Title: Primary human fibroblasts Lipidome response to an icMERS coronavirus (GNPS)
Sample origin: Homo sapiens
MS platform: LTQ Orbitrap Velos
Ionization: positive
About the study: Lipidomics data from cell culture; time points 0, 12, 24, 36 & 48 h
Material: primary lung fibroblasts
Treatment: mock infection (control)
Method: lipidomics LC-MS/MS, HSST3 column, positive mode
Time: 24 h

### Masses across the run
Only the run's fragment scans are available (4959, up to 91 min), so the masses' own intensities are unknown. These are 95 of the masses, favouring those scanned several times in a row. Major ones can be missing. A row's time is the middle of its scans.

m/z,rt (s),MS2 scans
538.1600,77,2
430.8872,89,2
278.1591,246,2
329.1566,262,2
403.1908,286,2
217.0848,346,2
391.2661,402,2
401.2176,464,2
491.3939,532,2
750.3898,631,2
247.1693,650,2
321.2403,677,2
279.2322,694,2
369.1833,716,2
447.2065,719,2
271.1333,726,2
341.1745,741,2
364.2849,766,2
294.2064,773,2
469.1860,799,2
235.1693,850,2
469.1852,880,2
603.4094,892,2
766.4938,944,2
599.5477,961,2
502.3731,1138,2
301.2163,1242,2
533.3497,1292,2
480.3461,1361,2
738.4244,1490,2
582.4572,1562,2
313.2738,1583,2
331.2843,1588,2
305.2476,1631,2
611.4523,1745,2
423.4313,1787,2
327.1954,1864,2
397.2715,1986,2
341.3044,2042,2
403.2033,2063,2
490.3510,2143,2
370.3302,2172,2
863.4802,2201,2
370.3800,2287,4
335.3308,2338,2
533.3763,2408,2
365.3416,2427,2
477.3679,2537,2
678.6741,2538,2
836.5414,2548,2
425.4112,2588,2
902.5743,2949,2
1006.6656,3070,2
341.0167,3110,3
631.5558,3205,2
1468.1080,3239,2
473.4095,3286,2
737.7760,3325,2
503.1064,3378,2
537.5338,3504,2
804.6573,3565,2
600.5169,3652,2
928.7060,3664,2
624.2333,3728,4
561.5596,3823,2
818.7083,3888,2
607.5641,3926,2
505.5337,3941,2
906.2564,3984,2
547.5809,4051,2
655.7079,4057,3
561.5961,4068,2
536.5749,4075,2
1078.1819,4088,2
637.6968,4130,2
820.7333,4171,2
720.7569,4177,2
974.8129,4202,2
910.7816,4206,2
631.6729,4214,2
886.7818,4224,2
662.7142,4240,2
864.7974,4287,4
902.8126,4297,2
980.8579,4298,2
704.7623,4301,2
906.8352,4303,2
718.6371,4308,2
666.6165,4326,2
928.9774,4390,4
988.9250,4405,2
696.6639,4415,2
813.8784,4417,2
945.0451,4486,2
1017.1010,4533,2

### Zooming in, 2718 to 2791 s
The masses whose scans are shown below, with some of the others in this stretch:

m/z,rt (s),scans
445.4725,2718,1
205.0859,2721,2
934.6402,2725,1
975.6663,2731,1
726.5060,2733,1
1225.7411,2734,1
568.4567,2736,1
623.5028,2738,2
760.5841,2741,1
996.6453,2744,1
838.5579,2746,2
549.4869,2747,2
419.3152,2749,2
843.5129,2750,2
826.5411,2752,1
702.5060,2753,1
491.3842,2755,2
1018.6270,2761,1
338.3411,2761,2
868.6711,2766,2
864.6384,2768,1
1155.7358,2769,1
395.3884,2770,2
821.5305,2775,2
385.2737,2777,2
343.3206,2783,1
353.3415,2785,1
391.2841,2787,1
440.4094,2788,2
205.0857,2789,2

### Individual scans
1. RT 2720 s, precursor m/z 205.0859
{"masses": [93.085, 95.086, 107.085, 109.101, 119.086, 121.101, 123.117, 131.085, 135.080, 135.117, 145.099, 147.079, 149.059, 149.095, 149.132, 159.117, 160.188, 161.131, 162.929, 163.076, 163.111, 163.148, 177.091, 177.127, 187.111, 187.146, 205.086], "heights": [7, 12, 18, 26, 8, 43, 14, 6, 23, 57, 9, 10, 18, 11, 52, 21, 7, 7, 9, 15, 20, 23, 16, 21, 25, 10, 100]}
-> The ion is C12H13O3+.

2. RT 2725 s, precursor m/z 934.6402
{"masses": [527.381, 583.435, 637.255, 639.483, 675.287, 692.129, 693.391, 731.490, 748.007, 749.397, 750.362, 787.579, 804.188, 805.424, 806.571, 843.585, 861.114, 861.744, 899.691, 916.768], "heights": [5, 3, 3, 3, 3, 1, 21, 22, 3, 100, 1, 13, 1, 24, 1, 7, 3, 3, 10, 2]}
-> Tentative composition C56H88NO10+. A better scan would help confirm this. Much of the strong signal is not assigned to this ion.

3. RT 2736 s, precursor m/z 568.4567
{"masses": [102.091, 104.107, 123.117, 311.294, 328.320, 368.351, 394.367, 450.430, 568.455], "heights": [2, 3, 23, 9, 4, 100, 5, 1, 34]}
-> Likely formula C33H61NO6 ([M+H]+, ion C33H62NO6+). Estimated probability 0.82.
Candidates for C33H61NO6 [M+H]+, with the chance of each: 0.21 CCCCCCCCCCCCCCCCCC(=O)OCCN1C(C)(C)CC(OC(=O)CCC(=O)O)CC1(C)C (in silico); 0.79 none of these
Peak assignments: 568.455 C33H62NO6+ precursor; 394.367 C25H48NO2+; 368.351 C23H46NO2+; 328.320 C20H42NO2+; 311.294 C20H39O2+; 123.117 C9H15+

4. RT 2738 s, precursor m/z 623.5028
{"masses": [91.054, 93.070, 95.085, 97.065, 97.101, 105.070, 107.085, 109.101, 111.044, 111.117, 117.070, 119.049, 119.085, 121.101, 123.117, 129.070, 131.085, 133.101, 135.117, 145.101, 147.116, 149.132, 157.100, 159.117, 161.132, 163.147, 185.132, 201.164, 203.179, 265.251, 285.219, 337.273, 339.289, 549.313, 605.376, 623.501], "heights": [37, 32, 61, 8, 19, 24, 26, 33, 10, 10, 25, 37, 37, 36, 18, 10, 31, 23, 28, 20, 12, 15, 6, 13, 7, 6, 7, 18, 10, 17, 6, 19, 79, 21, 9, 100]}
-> Likely formula C41H68O5 ([M+H-H2O]+, ion C41H67O4+). Estimated probability 0.94. Likely class: Glycerolipids.
Peak assignments: 623.501 C41H67O4+ precursor; 339.289 C21H39O3+; 337.273 C21H37O3+; 285.219 C20H29O+; 265.251 C18H33O+; 203.179 C15H23+; 201.164 C15H21+; 185.132 C14H17+; 163.147 C12H19+; 161.132 C12H17+; 159.117 C12H15+; 157.100 C12H13+; 149.132 C11H17+; 147.116 C11H15+; 145.101 C11H13+; 135.117 C10H15+; 133.101 C10H13+; 131.085 C10H11+; 129.070 C10H9+; 123.117 C9H15+; 121.101 C9H13+; 119.085 C9H11+; 119.049 C8H7O+; 117.070 C9H9+; 111.117 C8H15+; 111.044 C6H7O2+; 109.101 C8H13+; 107.085 C8H11+; 105.070 C8H9+; 97.101 C7H13+; 97.065 C6H9O+; 95.085 C7H11+; 93.070 C7H9+; 91.054 C7H7+

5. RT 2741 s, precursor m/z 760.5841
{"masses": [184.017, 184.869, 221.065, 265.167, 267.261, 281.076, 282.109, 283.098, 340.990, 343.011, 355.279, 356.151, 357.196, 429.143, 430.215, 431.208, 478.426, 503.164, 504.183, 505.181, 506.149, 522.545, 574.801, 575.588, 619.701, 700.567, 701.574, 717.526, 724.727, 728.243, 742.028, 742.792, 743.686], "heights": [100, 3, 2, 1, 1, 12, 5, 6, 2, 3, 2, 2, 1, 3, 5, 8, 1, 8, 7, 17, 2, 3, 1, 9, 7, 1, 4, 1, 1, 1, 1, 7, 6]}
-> A weak lead: PC 34:1, C42H83NO8P, [M]+. Estimated probability 0.58.
Peak assignments: 282.109 C10H21NO6P+; 281.076 C10H18O7P+; 184.017 C7H7NO3P+

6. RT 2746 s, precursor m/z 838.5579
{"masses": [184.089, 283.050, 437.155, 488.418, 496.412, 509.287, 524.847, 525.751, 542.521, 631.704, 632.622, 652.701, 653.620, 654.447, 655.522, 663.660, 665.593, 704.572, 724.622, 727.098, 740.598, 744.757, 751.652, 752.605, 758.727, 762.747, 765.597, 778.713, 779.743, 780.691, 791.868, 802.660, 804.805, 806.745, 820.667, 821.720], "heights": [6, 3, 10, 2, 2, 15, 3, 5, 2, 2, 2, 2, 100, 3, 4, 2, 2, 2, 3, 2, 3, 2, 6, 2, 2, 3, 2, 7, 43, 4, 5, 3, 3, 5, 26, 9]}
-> The ion is C46H81NO10P+. Estimated probability 0.94. Likely class: Glycerophospholipids. A better scan would help confirm this.
Peak assignments: 653.620 C45H81O2+; 509.287 C24H46O9P+

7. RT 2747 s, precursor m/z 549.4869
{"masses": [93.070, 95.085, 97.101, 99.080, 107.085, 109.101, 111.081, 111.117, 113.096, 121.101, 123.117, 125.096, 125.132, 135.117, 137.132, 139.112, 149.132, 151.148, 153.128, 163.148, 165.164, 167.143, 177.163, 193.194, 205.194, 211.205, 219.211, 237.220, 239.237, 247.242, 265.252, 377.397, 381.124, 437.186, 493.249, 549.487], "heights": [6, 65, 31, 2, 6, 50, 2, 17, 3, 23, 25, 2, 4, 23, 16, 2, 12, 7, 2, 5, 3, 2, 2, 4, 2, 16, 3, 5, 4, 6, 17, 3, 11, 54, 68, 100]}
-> Tentative composition C35H65O4+. Estimated probability 0.51.
Peak assignments: 549.487 C35H65O4+ precursor; 265.252 C18H33O+; 247.242 C18H31+; 239.237 C16H31O+; 237.220 C16H29O+; 219.211 C16H27+; 211.205 C14H27O+; 193.194 C14H25+; 165.164 C12H21+; 163.148 C12H19+; 151.148 C11H19+; 149.132 C11H17+; 137.132 C10H17+; 135.117 C10H15+; 125.132 C9H17+; 123.117 C9H15+; 121.101 C9H13+; 113.096 C7H13O+; 111.117 C8H15+; 109.101 C8H13+; 107.085 C8H11+; 97.101 C7H13+; 95.085 C7H11+; 93.070 C7H9+

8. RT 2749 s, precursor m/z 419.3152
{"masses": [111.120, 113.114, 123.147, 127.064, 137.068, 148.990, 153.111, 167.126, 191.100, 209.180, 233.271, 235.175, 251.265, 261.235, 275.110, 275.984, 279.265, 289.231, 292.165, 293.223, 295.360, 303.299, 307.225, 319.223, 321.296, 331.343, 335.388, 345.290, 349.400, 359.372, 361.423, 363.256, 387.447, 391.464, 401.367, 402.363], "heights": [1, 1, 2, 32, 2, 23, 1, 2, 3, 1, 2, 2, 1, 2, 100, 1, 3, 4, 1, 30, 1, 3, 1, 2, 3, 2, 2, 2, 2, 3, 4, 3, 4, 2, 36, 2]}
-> Tentative composition C26H43O4+. A better scan would help confirm this. Much of the strong signal is not assigned to this ion.

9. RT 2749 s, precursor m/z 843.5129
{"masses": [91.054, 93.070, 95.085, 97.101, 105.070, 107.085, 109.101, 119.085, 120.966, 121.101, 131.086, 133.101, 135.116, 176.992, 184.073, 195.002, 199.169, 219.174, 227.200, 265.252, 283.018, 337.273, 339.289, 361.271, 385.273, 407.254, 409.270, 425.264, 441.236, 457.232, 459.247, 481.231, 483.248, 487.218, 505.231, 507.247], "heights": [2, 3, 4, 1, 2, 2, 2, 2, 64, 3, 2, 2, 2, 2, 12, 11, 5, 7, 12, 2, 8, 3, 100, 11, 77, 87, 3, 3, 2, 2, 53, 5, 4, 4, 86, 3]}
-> Tentative composition C46H77NaO10P+.
Peak assignments: 227.200 C14H27O2+; 199.169 C12H23O2+; 195.002 C3H9NaO6P+

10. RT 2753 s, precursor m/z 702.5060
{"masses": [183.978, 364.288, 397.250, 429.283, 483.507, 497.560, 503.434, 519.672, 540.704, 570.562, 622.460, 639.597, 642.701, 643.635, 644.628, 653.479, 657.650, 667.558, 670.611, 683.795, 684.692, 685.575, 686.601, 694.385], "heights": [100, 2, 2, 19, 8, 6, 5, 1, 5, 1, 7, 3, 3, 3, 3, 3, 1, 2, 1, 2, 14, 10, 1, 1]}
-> Tentative formulas, best first: C38H73NO8P+, score 0.15. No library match.

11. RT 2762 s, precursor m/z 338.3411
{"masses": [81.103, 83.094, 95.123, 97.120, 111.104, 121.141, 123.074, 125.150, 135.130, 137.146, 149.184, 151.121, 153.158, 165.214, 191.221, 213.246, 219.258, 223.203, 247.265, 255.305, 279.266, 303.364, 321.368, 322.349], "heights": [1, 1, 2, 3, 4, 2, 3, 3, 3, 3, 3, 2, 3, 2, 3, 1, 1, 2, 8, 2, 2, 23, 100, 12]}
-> The ion is C22H44NO+. A better scan would help confirm this. Much of the strong signal is not assigned to this ion.

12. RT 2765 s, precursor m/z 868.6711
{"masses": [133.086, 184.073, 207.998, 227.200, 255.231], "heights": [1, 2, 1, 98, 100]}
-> Likely formula C46H90O13 ([M+NH4]+, ion C46H94NO13+). Estimated probability 0.93.
Candidates for C46H90O13 [M+NH4]+, with the chance of each: 0.22 CCCCCCCCCCCCCC(=O)OCCOCCOCCOCCOCCOCCOCCOCCOCCOCCOC(=O)CCCCCCCCCCC (in silico); 0.78 none of these
Peak assignments: 255.231 C16H31O2+; 227.200 C14H27O2+

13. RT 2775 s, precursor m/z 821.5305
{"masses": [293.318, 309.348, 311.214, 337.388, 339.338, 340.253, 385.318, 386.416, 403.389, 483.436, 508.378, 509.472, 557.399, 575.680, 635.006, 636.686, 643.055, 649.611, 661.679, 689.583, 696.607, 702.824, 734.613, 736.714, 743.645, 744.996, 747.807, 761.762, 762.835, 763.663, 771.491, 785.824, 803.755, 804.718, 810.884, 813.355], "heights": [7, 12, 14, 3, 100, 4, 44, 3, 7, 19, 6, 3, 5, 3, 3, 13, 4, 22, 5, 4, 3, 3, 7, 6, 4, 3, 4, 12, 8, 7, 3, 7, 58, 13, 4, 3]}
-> The ion is C46H78O10P+. A better scan would help confirm this. Much of the strong signal is not assigned to this ion.

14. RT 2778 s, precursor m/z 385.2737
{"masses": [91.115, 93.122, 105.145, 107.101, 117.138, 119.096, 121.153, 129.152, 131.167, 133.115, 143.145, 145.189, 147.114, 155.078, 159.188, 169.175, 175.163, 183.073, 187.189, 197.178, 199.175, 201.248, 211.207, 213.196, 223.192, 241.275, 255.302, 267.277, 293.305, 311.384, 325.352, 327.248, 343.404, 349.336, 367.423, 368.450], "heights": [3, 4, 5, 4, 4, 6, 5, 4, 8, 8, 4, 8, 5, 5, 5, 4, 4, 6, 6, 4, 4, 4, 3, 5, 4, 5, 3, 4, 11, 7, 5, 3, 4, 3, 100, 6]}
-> The ion is C25H37O3+. A better scan would help confirm this.

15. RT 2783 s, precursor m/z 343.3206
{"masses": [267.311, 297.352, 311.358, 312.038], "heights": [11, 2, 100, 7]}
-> Tentative composition C21H43O3+. Much of the strong signal is not assigned to this ion.

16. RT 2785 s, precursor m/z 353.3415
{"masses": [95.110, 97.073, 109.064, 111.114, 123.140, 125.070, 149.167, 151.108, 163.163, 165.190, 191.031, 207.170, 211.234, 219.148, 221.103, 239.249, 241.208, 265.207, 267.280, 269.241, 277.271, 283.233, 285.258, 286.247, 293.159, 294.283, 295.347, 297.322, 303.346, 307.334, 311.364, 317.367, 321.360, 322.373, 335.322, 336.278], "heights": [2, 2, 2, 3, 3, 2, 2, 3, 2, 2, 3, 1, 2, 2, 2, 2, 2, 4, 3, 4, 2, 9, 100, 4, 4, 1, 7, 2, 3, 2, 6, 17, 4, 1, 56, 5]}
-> The ion is C23H45O2+. A better scan would help confirm this.

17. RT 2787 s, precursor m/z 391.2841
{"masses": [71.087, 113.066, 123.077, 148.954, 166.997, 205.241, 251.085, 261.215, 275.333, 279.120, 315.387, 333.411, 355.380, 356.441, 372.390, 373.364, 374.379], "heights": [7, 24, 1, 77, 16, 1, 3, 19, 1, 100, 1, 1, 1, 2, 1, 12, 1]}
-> Tentative composition C24H39O4+. A better scan would help confirm this. Much of the strong signal is not assigned to this ion.

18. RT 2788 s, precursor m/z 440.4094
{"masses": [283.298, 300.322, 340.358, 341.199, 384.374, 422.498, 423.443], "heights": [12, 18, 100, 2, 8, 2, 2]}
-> Tentative composition C27H54NO3+. Estimated probability 0.73.
Peak assignments: 340.358 C22H46NO+; 283.298 C19H39O+

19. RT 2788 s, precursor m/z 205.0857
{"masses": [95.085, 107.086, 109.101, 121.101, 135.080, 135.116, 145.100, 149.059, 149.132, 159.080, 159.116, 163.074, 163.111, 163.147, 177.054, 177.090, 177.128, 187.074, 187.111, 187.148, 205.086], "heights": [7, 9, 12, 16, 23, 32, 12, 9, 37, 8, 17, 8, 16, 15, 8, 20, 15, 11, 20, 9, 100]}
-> Tentative composition C12H13O3+.

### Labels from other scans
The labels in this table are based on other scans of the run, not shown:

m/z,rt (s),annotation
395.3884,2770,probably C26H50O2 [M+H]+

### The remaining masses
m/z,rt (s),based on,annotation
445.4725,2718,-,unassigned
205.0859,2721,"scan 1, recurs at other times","probably C12H13O3+ (perhaps background, or a peak's tail)"
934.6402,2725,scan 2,tentatively C56H88NO10+ (the spectrum may be mixed)
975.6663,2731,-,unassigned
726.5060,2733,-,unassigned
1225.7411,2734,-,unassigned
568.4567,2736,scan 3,probably C33H61NO6 [M+H]+
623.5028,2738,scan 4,probably C41H68O5 [M+H-H2O]+
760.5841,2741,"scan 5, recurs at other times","tentatively PC 34:1, C42H83NO8P [M]+ (perhaps background, or a peak's tail)"
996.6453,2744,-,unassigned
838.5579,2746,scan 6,probably C46H81NO10P+
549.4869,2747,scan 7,tentatively C35H65O4+
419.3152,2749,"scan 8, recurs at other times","tentatively C26H43O4+ (the spectrum may be mixed) (perhaps background, or a peak's tail)"
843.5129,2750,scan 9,tentatively C46H77NaO10P+
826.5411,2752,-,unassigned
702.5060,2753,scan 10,unassigned
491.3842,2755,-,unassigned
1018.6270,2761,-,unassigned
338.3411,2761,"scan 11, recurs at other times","probably C22H44NO+ (the spectrum may be mixed) (perhaps background, or a peak's tail)"
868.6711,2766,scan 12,probably C46H90O13 [M+NH4]+
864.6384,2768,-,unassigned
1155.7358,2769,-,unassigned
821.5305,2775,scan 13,probably C46H78O10P+ (the spectrum may be mixed)
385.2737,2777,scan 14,probably C25H37O3+
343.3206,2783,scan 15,tentatively C21H43O3+ (the spectrum may be mixed)
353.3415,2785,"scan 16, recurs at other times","probably C23H45O2+ (perhaps background, or a peak's tail)"
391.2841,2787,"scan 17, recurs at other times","tentatively C24H39O4+ (the spectrum may be mixed) (perhaps background, or a peak's tail)"
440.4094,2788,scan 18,tentatively C27H54NO3+
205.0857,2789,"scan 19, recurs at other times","tentatively C12H13O3+ (perhaps background, or a peak's tail)"